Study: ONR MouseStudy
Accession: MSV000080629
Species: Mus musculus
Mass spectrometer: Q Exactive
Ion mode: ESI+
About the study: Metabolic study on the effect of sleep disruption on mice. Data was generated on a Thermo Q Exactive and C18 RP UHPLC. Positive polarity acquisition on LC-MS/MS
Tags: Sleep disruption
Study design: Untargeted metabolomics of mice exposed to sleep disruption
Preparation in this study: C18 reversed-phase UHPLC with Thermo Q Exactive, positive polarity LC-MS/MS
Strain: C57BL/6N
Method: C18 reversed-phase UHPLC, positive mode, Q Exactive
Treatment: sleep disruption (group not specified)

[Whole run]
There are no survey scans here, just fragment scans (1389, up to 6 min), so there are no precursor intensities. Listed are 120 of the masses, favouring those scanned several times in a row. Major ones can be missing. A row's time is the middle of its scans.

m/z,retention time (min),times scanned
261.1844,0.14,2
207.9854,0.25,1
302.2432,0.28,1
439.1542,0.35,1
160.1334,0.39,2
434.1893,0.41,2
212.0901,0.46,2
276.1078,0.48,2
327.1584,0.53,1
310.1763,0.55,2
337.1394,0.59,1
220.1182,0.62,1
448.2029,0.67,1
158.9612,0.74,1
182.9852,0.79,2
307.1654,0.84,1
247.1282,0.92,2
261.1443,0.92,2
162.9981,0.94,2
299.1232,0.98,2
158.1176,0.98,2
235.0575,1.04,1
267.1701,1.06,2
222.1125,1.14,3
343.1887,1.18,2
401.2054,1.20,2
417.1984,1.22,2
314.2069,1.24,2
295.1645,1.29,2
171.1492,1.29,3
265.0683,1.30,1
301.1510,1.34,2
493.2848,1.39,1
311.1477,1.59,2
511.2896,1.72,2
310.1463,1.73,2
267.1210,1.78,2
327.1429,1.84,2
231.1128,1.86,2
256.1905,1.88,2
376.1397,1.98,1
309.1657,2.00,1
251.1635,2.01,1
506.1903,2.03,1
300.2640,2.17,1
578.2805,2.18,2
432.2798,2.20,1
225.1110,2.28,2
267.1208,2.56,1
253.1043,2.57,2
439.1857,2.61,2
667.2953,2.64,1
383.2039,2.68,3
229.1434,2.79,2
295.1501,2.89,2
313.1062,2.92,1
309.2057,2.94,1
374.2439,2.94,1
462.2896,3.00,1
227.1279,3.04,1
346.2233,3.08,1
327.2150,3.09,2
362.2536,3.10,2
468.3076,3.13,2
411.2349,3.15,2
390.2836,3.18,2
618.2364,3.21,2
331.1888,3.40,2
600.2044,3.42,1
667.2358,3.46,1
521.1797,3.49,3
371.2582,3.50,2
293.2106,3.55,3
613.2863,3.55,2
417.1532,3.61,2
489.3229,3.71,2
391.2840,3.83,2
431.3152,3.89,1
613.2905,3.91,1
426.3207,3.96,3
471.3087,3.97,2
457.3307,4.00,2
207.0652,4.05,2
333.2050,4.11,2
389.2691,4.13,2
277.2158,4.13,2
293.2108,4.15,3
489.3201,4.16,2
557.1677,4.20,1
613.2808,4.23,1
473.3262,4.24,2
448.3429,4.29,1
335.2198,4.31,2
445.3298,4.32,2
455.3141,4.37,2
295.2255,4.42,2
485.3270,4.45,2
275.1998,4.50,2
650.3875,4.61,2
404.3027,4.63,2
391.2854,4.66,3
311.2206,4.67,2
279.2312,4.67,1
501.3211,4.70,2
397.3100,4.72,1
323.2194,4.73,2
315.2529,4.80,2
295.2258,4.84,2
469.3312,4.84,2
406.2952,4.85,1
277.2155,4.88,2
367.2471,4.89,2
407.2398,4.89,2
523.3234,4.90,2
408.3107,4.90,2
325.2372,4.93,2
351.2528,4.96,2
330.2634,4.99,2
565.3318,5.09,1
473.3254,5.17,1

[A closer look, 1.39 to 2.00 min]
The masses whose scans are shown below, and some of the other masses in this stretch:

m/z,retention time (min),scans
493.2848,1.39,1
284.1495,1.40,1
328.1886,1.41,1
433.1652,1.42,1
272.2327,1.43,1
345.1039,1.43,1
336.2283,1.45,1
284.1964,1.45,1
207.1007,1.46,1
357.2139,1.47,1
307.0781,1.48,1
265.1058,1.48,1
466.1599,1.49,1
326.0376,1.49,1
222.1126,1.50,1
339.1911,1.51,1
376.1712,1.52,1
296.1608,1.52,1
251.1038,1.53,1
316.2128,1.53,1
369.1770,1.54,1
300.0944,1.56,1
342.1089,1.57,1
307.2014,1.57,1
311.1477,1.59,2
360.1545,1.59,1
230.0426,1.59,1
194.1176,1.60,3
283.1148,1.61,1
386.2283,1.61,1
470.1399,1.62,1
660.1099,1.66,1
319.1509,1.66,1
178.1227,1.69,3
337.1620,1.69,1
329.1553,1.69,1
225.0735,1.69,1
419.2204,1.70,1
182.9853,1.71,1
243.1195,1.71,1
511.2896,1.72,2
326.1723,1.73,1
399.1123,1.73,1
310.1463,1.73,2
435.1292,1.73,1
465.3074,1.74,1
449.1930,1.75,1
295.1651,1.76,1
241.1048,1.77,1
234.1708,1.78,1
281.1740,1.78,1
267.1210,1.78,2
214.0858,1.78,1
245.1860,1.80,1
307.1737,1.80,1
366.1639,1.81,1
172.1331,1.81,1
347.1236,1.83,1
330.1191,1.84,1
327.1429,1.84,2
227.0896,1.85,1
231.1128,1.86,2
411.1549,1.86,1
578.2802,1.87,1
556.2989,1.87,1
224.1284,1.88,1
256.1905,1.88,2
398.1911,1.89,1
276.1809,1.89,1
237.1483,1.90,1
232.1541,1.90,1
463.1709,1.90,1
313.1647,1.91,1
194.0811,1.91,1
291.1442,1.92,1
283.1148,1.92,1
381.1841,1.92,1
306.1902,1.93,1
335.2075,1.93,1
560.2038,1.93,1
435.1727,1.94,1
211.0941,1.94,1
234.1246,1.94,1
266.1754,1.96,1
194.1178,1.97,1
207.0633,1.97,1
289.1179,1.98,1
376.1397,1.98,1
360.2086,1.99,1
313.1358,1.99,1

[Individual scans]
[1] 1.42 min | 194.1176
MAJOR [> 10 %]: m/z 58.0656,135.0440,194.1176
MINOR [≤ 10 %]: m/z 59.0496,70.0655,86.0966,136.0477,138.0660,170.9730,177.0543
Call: Tentative composition C11H16NO2+. Estimated probability 0.66.
Peak assignments:
194.1176 C11H16NO2+ (precursor)
135.0440 C8H7O2+ (C3H9N lost)
86.0966 C5H12N+ (C6H4O2 lost)
70.0655 C4H8N+ (C7H8O2 lost)
59.0496 C3H7O+ (C8H9NO lost)
58.0656 C3H8N+ (C8H8O2 lost)
Possible structures for C11H16NO2 [M]+ (probability):
27% (3-carboxyphenyl)methyl-trimethylazanium, C[N+](C)(C)Cc1cccc(C(=O)O)c1
5% (4-carboxyphenyl)methyl-trimethylazanium, C[N+](C)(C)Cc1ccc(C(=O)O)cc1
68% something else

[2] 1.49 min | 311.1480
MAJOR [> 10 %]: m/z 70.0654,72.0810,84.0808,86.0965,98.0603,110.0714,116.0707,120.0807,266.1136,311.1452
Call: Low-mass fragments fit 120.0807 C8H10N+, 116.0707 C5H10NO2+, 98.0603 C5H8NO+, 86.0965 C5H12N+, 84.0808 C5H10N+, 72.0810 C4H10N+, 70.0654 C4H8N+. Possible markers: 120.0807 (phenylalanine immonium), 86.0965 (leucine or isoleucine immonium), 84.0808 (lysine or pipecolate immonium).

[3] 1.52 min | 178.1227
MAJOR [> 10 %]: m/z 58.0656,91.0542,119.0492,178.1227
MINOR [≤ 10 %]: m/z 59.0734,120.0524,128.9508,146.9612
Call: The ion is C11H16NO+. Estimated probability 1.00.
Peak assignments:
178.1227 C11H16NO+ (precursor)
119.0492 C8H7O+ (C3H9N lost)
91.0542 C7H7+ (C4H9NO lost)
58.0656 C3H8N+ (C8H8O lost)
Possible structures for C11H16NO [M]+ (probability):
18% (3-formylphenyl)methyl-trimethylazanium, C[N+](C)(C)Cc1cccc(C=O)c1
18% (2-formylphenyl)methyl-trimethylazanium, C[N+](C)(C)Cc1ccccc1C=O
16% trimethyl(phenacyl)azanium, C[N+](C)(C)CC(=O)c1ccccc1
4% (4-formylphenyl)methyl-trimethylazanium, C[N+](C)(C)Cc1ccc(C=O)cc1
44% something else

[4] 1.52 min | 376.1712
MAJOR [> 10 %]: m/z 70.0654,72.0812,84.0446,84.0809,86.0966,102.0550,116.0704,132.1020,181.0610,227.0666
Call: Ion C15H26N3O8+, likely [M+H]+ of C15H25N3O8; structure open. Estimated probability 0.97.
Peak assignments:
227.0666 C9H11N2O5+ (C6H15NO3 lost)
181.0610 C8H9N2O3+ (C7H17NO5 lost)
132.1020 C6H14NO2+
116.0704 C5H10NO2+
102.0550 C4H8NO2+
86.0966 C5H12N+
84.0809 C5H10N+
84.0446 C4H6NO+
72.0812 C4H10N+
70.0654 C4H8N+
Possible structures for C15H25N3O8 [M+H]+ (probability):
6% Glu-Asp-Ile, CCC(C)C(NC(=O)C(CC(=O)O)NC(=O)C(N)CCC(=O)O)C(=O)O
4% Glu-Asp-Leu, CC(C)CC(NC(=O)C(CC(=O)O)NC(=O)C(N)CCC(=O)O)C(=O)O
90% something else

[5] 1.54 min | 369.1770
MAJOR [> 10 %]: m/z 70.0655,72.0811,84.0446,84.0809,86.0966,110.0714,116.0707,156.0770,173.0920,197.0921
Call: Ion C16H25N4O6+, likely [M+H]+ of C16H24N4O6; structure open. Estimated probability 0.82.
Peak assignments:
197.0921 C9H13N2O3+ (C7H12N2O3 lost)
173.0920 C7H13N2O3+ (C9H12N2O3 lost)
156.0770 C6H10N3O2+
116.0707 C5H10NO2+
110.0714 C5H8N3+
86.0966 C5H12N+
84.0809 C5H10N+
84.0446 C4H6NO+
72.0811 C4H10N+
70.0655 C4H8N+

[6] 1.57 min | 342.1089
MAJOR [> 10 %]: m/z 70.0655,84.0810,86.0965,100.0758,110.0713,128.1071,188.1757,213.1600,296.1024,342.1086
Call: Tentative composition C17H16N3O5+. A better scan would help confirm this. Estimated probability 0.69.
Peak assignments:
342.1086 C17H16N3O5+ (precursor)
296.1024 C16H14N3O3+ (CH2O2 lost)
110.0713 C5H8N3+
100.0758 C5H10NO+
84.0810 C5H10N+
70.0655 C4H8N+

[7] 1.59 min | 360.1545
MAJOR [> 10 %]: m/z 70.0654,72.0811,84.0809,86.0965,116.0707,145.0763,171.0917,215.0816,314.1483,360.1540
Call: Ion C18H22N3O5+, likely [M+H]+ of C18H21N3O5; structure open. Estimated probability 0.91.
Peak assignments:
360.1540 C18H22N3O5+ (precursor)
314.1483 C17H20N3O3+ (CH2O2 lost)
215.0816 C12H11N2O2+ (C6H11NO3 lost)
171.0917 C11H11N2+ (C7H11NO5 lost)
145.0763 C9H9N2+
116.0707 C5H10NO2+
86.0965 C5H12N+
84.0809 C5H10N+
72.0811 C4H10N+
70.0654 C4H8N+
Possible structures for C18H21N3O5 [M+H]+ (probability):
10% CC(C)C(NC(=O)C1Cc2c([nH]c3ccccc23)C(C(=O)O)N1)C(=O)O (in silico)
90% something else

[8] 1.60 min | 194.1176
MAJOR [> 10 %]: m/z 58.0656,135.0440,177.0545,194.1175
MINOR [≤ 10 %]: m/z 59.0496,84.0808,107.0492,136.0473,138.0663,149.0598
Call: Ion C11H16NO2+, likely [M+H]+ of C11H15NO2; structure open. Estimated probability 0.85.
Peak assignments:
194.1175 C11H16NO2+ (precursor)
149.0598 C9H9O2+ (C2H7N lost)
135.0440 C8H7O2+ (C3H9N lost)
107.0492 C7H7O+ (C4H9NO lost)
84.0808 C5H10N+ (C6H6O2 lost)
59.0496 C3H7O+ (C8H9NO lost)
58.0656 C3H8N+ (C8H8O2 lost)

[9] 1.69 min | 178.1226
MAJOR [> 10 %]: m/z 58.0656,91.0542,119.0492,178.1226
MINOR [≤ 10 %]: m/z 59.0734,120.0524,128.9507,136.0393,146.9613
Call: The ion is C11H16NO+. Estimated probability 1.00.
Peak assignments:
178.1226 C11H16NO+ (precursor)
119.0492 C8H7O+ (C3H9N lost)
91.0542 C7H7+ (C4H9NO lost)
58.0656 C3H8N+ (C8H8O lost)
Possible structures for C11H16NO [M]+ (probability):
34% (3-formylphenyl)methyl-trimethylazanium, C[N+](C)(C)Cc1cccc(C=O)c1
27% (2-formylphenyl)methyl-trimethylazanium, C[N+](C)(C)Cc1ccccc1C=O
16% trimethyl(phenacyl)azanium, C[N+](C)(C)CC(=O)c1ccccc1
4% (4-formylphenyl)methyl-trimethylazanium, C[N+](C)(C)Cc1ccc(C=O)cc1
19% something else

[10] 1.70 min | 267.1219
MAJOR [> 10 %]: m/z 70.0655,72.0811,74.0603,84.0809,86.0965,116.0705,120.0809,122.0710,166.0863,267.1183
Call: Low-mass fragments fit 120.0809 C8H10N+, 116.0705 C5H10NO2+, 86.0965 C5H12N+, 84.0809 C5H10N+, 74.0603 C3H8NO+, 72.0811 C4H10N+, 70.0655 C4H8N+. Possible markers: 120.0809 (phenylalanine immonium), 86.0965 (leucine or isoleucine immonium), 84.0809 (lysine or pipecolate immonium).

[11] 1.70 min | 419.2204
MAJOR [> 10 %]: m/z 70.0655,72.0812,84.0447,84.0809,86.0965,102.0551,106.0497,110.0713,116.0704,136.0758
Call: Low-mass fragments fit 116.0704 C5H10NO2+, 106.0497 C3H8NO3+, 102.0551 C4H8NO2+, 86.0965 C5H12N+, 84.0809 C5H10N+, 84.0447 C4H6NO+, 72.0812 C4H10N+, 70.0655 C4H8N+. Possible markers: 86.0965 (leucine or isoleucine immonium), 84.0809 (lysine or pipecolate immonium), 84.0447 (glutamate or glutamine fragment). Candidate ion formulas, none certain: C19H35N2O6S+, score 0.13.

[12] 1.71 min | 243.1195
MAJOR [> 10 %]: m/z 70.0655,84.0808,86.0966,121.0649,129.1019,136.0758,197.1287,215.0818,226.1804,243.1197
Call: Unknown.

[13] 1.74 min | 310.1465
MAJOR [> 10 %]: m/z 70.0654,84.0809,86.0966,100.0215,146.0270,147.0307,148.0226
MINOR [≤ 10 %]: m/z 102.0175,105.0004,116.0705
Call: Low-mass fragments fit 116.0705 C5H10NO2+, 102.0175 C3H4NO3+, 86.0966 C5H12N+, 84.0809 C5H10N+, 70.0654 C4H8N+. Possible markers: 84.0809 (lysine or pipecolate immonium).

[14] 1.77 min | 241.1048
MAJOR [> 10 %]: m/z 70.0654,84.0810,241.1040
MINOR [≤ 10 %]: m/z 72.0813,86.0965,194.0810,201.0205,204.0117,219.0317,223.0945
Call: Losses from the precursor: H2O to 223.0945. Low-mass fragments fit 86.0965 C5H12N+, 84.0810 C5H10N+, 72.0813 C4H10N+, 70.0654 C4H8N+. Possible markers: 86.0965 (leucine or isoleucine immonium), 84.0810 (lysine or pipecolate immonium), 70.0654 (proline immonium).

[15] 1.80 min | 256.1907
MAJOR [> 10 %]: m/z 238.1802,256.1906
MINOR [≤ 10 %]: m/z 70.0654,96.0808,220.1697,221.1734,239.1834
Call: Ion C14H26NO3+, likely [M+H]+ of C14H25NO3; structure open. Estimated probability 0.89.
Peak assignments:
256.1906 C14H26NO3+ (precursor)
238.1802 C14H24NO2+ (H2O lost)
220.1697 C14H22NO+ (2 H2O lost)
96.0808 C6H10N+ (C8H16O3 lost)
70.0654 C4H8N+ (C10H18O3 lost)

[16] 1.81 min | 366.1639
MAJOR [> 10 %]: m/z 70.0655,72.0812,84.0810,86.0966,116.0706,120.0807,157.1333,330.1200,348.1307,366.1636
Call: Ion C17H24N3O6+, likely [M+H]+ of C17H23N3O6; structure open. Estimated probability 0.91.
Peak assignments:
366.1636 C17H24N3O6+ (precursor)
348.1307 C17H20N2O6+•
330.1200 C17H18N2O5+•
157.1333 C8H17N2O+
120.0807 C8H10N+
116.0706 C5H10NO2+
86.0966 C5H12N+
84.0810 C5H10N+
72.0812 C4H10N+
70.0655 C4H8N+

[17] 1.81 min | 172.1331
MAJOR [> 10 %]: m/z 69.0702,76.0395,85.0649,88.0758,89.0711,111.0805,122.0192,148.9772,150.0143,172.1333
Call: Ion C9H18NO2+, likely [M+H]+ of C9H17NO2; structure open. Estimated probability 0.82.
Peak assignments:
172.1333 C9H18NO2+ (precursor)
111.0805 C7H11O+ (C2H7NO lost)
88.0758 C4H10NO+ (C5H8O lost)
85.0649 C5H9O+ (C4H9NO lost)
76.0395 C2H6NO2+ (C7H12 lost)
69.0702 C5H9+ (C4H9NO2 lost)

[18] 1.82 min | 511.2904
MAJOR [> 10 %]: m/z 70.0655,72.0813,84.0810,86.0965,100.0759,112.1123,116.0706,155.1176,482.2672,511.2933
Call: Ion C28H39N4O5+, likely [M+H]+ of C28H38N4O5; structure open. A better scan would help confirm this. Estimated probability 0.87.
Peak assignments:
511.2933 C28H39N4O5+ (precursor)
482.2672 C27H36N3O5+ (CH3N lost)
155.1176 C8H15N2O+
116.0706 C5H10NO2+
112.1123 C7H14N+
100.0759 C5H10NO+
86.0965 C5H12N+
84.0810 C5H10N+
72.0813 C4H10N+
70.0655 C4H8N+
Possible structures for C28H38N4O5 [M+H]+ (probability):
19% NCCCNCCCCNCCCN(C(=O)C=Cc1ccc(O)cc1)C(=O)C=Cc1ccc(O)c(O)c1
5% O=C1CC(c2ccc(O)cc2)NCCCNCCCCN(C(=O)C=Cc2ccc(O)c(O)c2)CCCN1 (in silico)
76% something else

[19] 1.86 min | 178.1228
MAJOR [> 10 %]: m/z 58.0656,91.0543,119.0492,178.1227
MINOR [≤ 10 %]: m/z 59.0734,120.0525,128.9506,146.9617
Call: The ion is C11H16NO+. Estimated probability 1.00. Class: Benzene and substituted derivatives.
Peak assignments:
178.1227 C11H16NO+ (precursor)
119.0492 C8H7O+ (C3H9N lost)
91.0543 C7H7+ (C4H9NO lost)
58.0656 C3H8N+ (C8H8O lost)
Possible structures for C11H16NO [M]+ (probability):
34% (3-formylphenyl)methyl-trimethylazanium, C[N+](C)(C)Cc1cccc(C=O)c1
27% (2-formylphenyl)methyl-trimethylazanium, C[N+](C)(C)Cc1ccccc1C=O
16% trimethyl(phenacyl)azanium, C[N+](C)(C)CC(=O)c1ccccc1
4% (4-formylphenyl)methyl-trimethylazanium, C[N+](C)(C)Cc1ccc(C=O)cc1
19% something else

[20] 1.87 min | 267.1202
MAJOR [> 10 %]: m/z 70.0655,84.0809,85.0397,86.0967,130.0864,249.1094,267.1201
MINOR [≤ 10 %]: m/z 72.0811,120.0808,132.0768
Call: Losses from the precursor: H2O to 249.1094. Candidate ion formulas, none certain: C10H15N6O3+, score 0.81. The first would be C10H14N6O3 as [M+H]+. Under C10H15N6O3+: fragments: 249.1094 C10H13N6O2+, 132.0768 C4H10N3O2+, 130.0864 C6H12NO2+, 86.0967 C5H12N+, 85.0397 C3H5N2O+, 84.0809 C5H10N+, 72.0811 C4H10N+, 70.0655 C4H8N+.

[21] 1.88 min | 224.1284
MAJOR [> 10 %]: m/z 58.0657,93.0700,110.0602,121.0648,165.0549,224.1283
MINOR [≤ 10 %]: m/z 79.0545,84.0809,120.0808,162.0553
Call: Tentative composition C12H18NO3+. Estimated probability 0.80.
Peak assignments:
224.1283 C12H18NO3+ (precursor)
165.0549 C9H9O3+ (C3H9N lost)
162.0553 C9H8NO2+
121.0648 C8H9O+ (C4H9NO2 lost)
120.0808 C8H10N+ (C4H8O3 lost)
110.0602 C6H8NO+ (C6H10O2 lost)
93.0700 C7H9+ (C5H9NO3 lost)
84.0809 C5H10N+ (C7H8O3 lost)
79.0545 C6H7+ (C6H11NO3 lost)
58.0657 C3H8N+ (C9H10O3 lost)

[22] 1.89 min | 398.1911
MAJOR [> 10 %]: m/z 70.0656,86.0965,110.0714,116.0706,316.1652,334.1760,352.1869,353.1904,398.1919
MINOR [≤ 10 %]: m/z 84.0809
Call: Tentative composition C18H28N3O7+. Estimated probability 0.72.
Peak assignments:
398.1919 C18H28N3O7+ (precursor)
352.1869 C17H26N3O5+ (CH2O2 lost)
334.1760 C17H24N3O4+ (CH2O2 + H2O lost)
316.1652 C17H22N3O3+
116.0706 C5H10NO2+
110.0714 C5H8N3+
86.0965 C5H12N+
84.0809 C5H10N+
70.0656 C4H8N+

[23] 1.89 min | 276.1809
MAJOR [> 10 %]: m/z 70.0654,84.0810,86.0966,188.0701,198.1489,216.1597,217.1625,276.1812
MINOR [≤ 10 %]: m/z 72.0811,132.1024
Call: Ion C13H26NO5+, likely [M+H]+ of C13H25NO5; structure open. Estimated probability 0.85.
Peak assignments:
276.1812 C13H26NO5+ (precursor)
216.1597 C11H22NO3+ (C2H4O2 lost)
198.1489 C11H20NO2+ (C2H6O3 lost)
132.1024 C6H14NO2+ (C7H12O3 lost)
86.0966 C5H12N+ (C8H14O5 lost)
84.0810 C5H10N+ (C8H16O5 lost)
72.0811 C4H10N+
70.0654 C4H8N+

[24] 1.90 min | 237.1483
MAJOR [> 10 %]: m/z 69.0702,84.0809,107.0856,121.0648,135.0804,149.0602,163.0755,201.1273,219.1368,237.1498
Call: Precursor ion composition C14H21O3+; no structure assigned.
Peak assignments:
237.1498 C14H21O3+ (precursor)
219.1368 C14H19O2+ (H2O lost)
201.1273 C14H17O+ (2 H2O lost)
163.0755 C10H11O2+ (C4H10O lost)
149.0602 C9H9O2+ (C5H12O lost)
135.0804 C9H11O+ (C5H10O2 lost)
121.0648 C8H9O+ (C6H12O2 lost)
107.0856 C8H11+ (C6H10O3 lost)
69.0702 C5H9+ (C9H12O3 lost)

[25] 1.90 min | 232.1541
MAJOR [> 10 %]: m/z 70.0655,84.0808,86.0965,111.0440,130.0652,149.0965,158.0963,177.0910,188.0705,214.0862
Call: Tentative composition C11H22NO4+. Estimated probability 0.55.
Peak assignments:
149.0965 C10H13O+
130.0652 C9H8N+
111.0440 C6H7O2+
86.0965 C5H12N+ (C6H10O4 lost)
84.0808 C5H10N+ (C6H12O4 lost)
70.0655 C4H8N+ (C7H14O4 lost)

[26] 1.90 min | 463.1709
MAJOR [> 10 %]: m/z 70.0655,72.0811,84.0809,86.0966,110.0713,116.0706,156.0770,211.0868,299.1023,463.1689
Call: Likely metal adduct ion. Estimated probability 0.65.

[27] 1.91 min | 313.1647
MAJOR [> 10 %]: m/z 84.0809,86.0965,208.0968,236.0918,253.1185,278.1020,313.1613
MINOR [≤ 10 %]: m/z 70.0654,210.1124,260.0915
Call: Low-mass fragments fit 86.0965 C5H12N+, 84.0809 C5H10N+, 70.0654 C4H8N+. Possible markers: 86.0965 (leucine or isoleucine immonium), 84.0809 (lysine or pipecolate immonium), 70.0654 (proline immonium).

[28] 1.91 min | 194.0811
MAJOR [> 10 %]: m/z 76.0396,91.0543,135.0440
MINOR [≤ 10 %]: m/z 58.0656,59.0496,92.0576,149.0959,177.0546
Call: Best structure, with high confidence: Phenylacetylglycine, O=C(O)CNC(=O)Cc1ccccc1 (C10H11NO3, [M+H]+). Estimated probability 0.92.
Peak assignments:
177.0546 C10H9O3+ (NH3 lost)
135.0440 C8H7O2+ (C2H5NO lost)
91.0543 C7H7+ benzyl/tropylium
76.0396 C2H6NO2+ (C8H6O lost)
59.0496 C3H7O+ (C7H5NO2 lost)
58.0656 C3H8N+ (C7H4O3 lost)
Possible structures for C10H11NO3 [M+H]+ (probability):
92% Phenylacetylglycine, O=C(O)CNC(=O)Cc1ccccc1
8% something else

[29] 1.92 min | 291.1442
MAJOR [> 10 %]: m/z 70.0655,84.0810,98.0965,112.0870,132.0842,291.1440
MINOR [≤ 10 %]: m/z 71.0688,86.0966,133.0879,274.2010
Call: Tentative composition C14H19N4O3+. This spectrum alone may not be enough to confirm it. Estimated probability 0.58.
Peak assignments:
291.1440 C14H19N4O3+ (precursor)
112.0870 C5H10N3+ (C9H9NO3 lost)
98.0965 C6H12N+ (C8H7N3O3 lost)
84.0810 C5H10N+
70.0655 C4H8N+
Possible structures for C14H18N4O3 [M+H]+ (probability):
11% N=C(N)NCC(O)CC(=O)NC(=O)C=Cc1ccccc1 (in silico)
89% something else

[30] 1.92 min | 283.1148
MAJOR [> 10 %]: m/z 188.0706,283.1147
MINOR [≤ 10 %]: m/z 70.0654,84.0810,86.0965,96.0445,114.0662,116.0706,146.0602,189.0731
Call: Low-mass fragments fit 116.0706 C5H10NO2+, 86.0965 C5H12N+, 84.0810 C5H10N+, 70.0654 C4H8N+. Possible markers: 86.0965 (leucine or isoleucine immonium), 84.0810 (lysine or pipecolate immonium), 70.0654 (proline immonium).

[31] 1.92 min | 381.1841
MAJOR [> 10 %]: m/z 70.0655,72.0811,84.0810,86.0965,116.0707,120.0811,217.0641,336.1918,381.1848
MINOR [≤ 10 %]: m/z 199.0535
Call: Low-mass fragments fit 120.0811 C8H10N+, 116.0707 C5H10NO2+, 86.0965 C5H12N+, 84.0810 C5H10N+, 72.0811 C4H10N+, 70.0655 C4H8N+. Possible markers: 120.0811 (phenylalanine immonium), 86.0965 (leucine or isoleucine immonium), 84.0810 (lysine or pipecolate immonium). Candidate ion formulas, none certain: C19H29N2O4S+, score 0.22.

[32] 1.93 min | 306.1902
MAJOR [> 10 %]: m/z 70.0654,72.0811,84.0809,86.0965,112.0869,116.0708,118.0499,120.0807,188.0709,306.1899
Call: Ion C14H28NO6+, likely [M+H]+ of C14H27NO6; structure open. A better scan would help confirm this. Estimated probability 0.79.
Peak assignments:
306.1899 C14H28NO6+ (precursor)
120.0807 C8H10N+
118.0499 C4H8NO3+ (C10H20O3 lost)
116.0708 C5H10NO2+ (C9H18O4 lost)
86.0965 C5H12N+
84.0809 C5H10N+
72.0811 C4H10N+
70.0654 C4H8N+

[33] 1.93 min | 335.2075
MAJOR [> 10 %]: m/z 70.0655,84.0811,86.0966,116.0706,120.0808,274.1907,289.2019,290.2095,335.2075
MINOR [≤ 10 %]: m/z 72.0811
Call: Tentative composition C17H27N4O3+. A better scan would help confirm this. Estimated probability 0.80.
Peak assignments:
335.2075 C17H27N4O3+ (precursor)
290.2095 C16H26N4O+•
289.2019 C16H25N4O+ (CH2O2 lost)
274.1907 C16H24N3O+ (CH3NO2 lost)
120.0808 C8H10N+
116.0706 C5H10NO2+
86.0966 C5H12N+
84.0811 C5H10N+
72.0811 C4H10N+
70.0655 C4H8N+

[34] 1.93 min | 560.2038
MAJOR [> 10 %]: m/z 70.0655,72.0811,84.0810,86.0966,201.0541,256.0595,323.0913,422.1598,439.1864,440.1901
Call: Tentative composition C25H35N3NaO8S+. Another ion of the same compound would help confirm this. Estimated probability 0.69.
Peak assignments:
86.0966 C5H12N+
84.0810 C5H10N+
72.0811 C4H10N+
70.0655 C4H8N+

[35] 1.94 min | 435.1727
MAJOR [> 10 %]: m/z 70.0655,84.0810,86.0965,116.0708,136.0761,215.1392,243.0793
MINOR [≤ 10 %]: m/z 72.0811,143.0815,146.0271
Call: Candidate ion formulas, none certain: C25H27N2O3S+, score 0.69; C19H28N2NaO8+, score 0.23. The first would be C25H26N2O3S as [M+H]+. Under C25H27N2O3S+: peaks explained: 215.1392 C10H19N2O3+, 146.0271 C5H8NO2S+, 143.0815 C6H11N2O2+, 136.0761 C8H10NO+, 116.0708 C5H10NO2+, 86.0965 C5H12N+, 84.0810 C5H10N+, 72.0811 C4H10N+, 70.0655 C4H8N+.

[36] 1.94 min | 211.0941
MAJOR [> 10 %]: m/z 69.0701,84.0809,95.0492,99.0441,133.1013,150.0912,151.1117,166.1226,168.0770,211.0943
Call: Low-mass fragments fit 69.0701 C5H9+.

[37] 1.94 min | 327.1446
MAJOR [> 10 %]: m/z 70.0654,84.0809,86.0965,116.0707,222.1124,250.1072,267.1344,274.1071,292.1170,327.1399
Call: Low-mass fragments fit 116.0707 C5H10NO2+, 86.0965 C5H12N+, 84.0809 C5H10N+, 70.0654 C4H8N+. Possible markers: 86.0965 (leucine or isoleucine immonium), 84.0809 (lysine or pipecolate immonium), 70.0654 (proline immonium).

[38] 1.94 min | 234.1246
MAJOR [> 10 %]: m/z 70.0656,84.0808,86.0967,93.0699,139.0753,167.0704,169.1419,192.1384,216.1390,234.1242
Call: Tentative composition C12H16N3O2+. A better scan would help confirm this. Estimated probability 0.70.
Peak assignments:
234.1242 C12H16N3O2+ (precursor)
139.0753 C8H11O2+ (C4H5N3 lost)
93.0699 C7H9+ (C5H7N3O2 lost)
86.0967 C5H12N+ (C7H4N2O2 lost)
84.0808 C5H10N+ (C7H6N2O2 lost)
70.0656 C4H8N+ (C8H8N2O2 lost)

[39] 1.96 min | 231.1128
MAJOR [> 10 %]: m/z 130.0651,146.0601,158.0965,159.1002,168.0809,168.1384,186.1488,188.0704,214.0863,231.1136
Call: [M+H]+ of C13H14N2O2, probably Tetrahydroharman-3-carboxylic acid, CC1NC(C(=O)O)Cc2c1[nH]c1ccccc21. Estimated probability 0.71. Class: Harmala alkaloids.
Peak assignments:
231.1136 C13H15N2O2+ (precursor)
214.0863 C13H12NO2+ (NH3 lost)
188.0704 C11H10NO2+ (C2H5N lost)
168.0809 C12H10N+ (CH5NO2 lost)
158.0965 C11H12N+ (C2H3NO2 lost)
146.0601 C9H8NO+ (C4H7NO lost)
130.0651 C9H8N+ indolylmethyl (quinolinium)
Possible structures for C13H14N2O2 [M+H]+ (probability):
71% Tetrahydroharman-3-carboxylic acid, CC1NC(C(=O)O)Cc2c1[nH]c1ccccc21
29% something else

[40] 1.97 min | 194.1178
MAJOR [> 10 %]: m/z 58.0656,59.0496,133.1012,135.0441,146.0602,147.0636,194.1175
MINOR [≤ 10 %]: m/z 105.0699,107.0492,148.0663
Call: Ion C11H16NO2+, likely [M+H]+ of C11H15NO2; structure open. Estimated probability 0.85.
Peak assignments:
194.1175 C11H16NO2+ (precursor)
146.0602 C9H8NO+
135.0441 C8H7O2+ (C3H9N lost)
133.1012 C10H13+ (CH3NO2 lost)
107.0492 C7H7O+ (C4H9NO lost)
105.0699 C8H9+ (C3H7NO2 lost)
59.0496 C3H7O+ (C8H9NO lost)
58.0656 C3H8N+ (C8H8O2 lost)

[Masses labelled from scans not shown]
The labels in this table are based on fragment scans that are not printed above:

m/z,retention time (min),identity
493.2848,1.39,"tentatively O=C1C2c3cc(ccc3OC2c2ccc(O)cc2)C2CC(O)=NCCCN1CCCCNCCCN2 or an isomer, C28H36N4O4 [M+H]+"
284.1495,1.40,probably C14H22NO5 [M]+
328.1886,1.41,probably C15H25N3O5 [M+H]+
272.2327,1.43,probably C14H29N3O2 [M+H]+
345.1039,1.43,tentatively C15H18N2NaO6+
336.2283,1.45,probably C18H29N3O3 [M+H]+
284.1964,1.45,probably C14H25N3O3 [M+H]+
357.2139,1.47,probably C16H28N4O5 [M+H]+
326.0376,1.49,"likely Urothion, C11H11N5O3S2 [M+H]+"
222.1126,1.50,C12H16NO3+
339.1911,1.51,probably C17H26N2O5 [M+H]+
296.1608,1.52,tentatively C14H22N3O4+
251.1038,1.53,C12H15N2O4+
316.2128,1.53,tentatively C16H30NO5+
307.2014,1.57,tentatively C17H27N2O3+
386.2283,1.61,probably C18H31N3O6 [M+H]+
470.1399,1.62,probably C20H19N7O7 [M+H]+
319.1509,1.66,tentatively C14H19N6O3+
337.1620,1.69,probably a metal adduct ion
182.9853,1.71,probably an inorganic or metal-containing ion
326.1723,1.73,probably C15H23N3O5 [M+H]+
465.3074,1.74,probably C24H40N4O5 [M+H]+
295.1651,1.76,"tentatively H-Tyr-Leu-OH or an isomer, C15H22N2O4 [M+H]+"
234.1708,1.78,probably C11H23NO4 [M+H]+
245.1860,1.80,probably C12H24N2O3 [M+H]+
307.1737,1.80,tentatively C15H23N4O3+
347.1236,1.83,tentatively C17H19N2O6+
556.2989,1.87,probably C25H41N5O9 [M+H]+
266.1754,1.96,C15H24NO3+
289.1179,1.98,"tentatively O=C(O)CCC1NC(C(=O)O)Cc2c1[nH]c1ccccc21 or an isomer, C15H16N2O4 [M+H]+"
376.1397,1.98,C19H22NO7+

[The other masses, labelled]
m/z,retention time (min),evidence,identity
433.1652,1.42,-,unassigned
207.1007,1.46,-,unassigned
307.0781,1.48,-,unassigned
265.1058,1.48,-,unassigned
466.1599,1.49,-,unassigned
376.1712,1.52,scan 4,probably C15H25N3O8 [M+H]+
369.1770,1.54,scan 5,probably C16H24N4O6 [M+H]+
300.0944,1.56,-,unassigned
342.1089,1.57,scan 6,tentatively C17H16N3O5+
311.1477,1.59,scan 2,unassigned
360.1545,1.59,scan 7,probably C18H21N3O5 [M+H]+
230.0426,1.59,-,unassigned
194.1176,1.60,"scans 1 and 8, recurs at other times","probably C11H15NO2 [M+H]+ (perhaps background, or a peak's tail)"
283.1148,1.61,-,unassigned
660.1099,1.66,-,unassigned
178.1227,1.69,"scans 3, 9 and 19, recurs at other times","C11H16NO+ (perhaps background, or a peak's tail)"
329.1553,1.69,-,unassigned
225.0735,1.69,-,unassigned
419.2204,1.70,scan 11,unassigned
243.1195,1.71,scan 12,unassigned
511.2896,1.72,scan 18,probably C28H38N4O5 [M+H]+
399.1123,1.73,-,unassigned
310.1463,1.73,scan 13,unassigned
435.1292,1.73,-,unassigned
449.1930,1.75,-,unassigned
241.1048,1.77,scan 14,unassigned
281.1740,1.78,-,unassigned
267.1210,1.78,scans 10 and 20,unassigned
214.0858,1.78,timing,probably [M+H-NH3]+ of the molecule that gives 231.1128 (likely Tetrahydroharman-3-carboxylic acid)
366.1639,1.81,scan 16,probably C17H23N3O6 [M+H]+
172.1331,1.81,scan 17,probably C9H17NO2 [M+H]+
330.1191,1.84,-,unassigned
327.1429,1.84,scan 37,unassigned
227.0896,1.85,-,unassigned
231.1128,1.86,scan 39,"likely Tetrahydroharman-3-carboxylic acid, C13H14N2O2 [M+H]+"
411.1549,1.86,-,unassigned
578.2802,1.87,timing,probably [M+Na]+ of the molecule that gives 556.2989 (C25H41N5O9)
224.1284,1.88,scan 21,tentatively C12H18NO3+
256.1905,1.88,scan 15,probably C14H25NO3 [M+H]+
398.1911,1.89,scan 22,tentatively C18H28N3O7+
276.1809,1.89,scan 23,probably C13H25NO5 [M+H]+
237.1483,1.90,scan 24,C14H21O3+
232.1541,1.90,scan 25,tentatively C11H22NO4+
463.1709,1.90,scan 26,probably a metal adduct ion
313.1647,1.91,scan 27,unassigned
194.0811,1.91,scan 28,"Phenylacetylglycine, C10H11NO3 [M+H]+"
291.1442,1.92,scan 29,tentatively C14H19N4O3+
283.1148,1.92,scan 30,unassigned
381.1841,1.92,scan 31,unassigned
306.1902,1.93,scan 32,probably C14H27NO6 [M+H]+
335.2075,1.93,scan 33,tentatively C17H27N4O3+
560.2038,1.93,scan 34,tentatively C25H35N3NaO8S+
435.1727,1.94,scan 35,unassigned
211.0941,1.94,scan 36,unassigned
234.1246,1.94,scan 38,tentatively C12H16N3O2+
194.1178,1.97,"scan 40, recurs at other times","probably C11H15NO2 [M+H]+ (perhaps background, or a peak's tail)"
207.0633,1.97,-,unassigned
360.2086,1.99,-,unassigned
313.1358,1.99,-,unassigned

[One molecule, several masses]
- At 1.86 min, 2 masses probably come from one molecule, likely Tetrahydroharman-3-carboxylic acid (C13H14N2O2): 231.1128 [M+H]+ and 214.0858 [M+H-NH3]+.
- At 1.87 min, 2 masses probably come from one molecule, C25H41N5O9: 556.2989 [M+H]+ and 578.2802 [M+Na]+.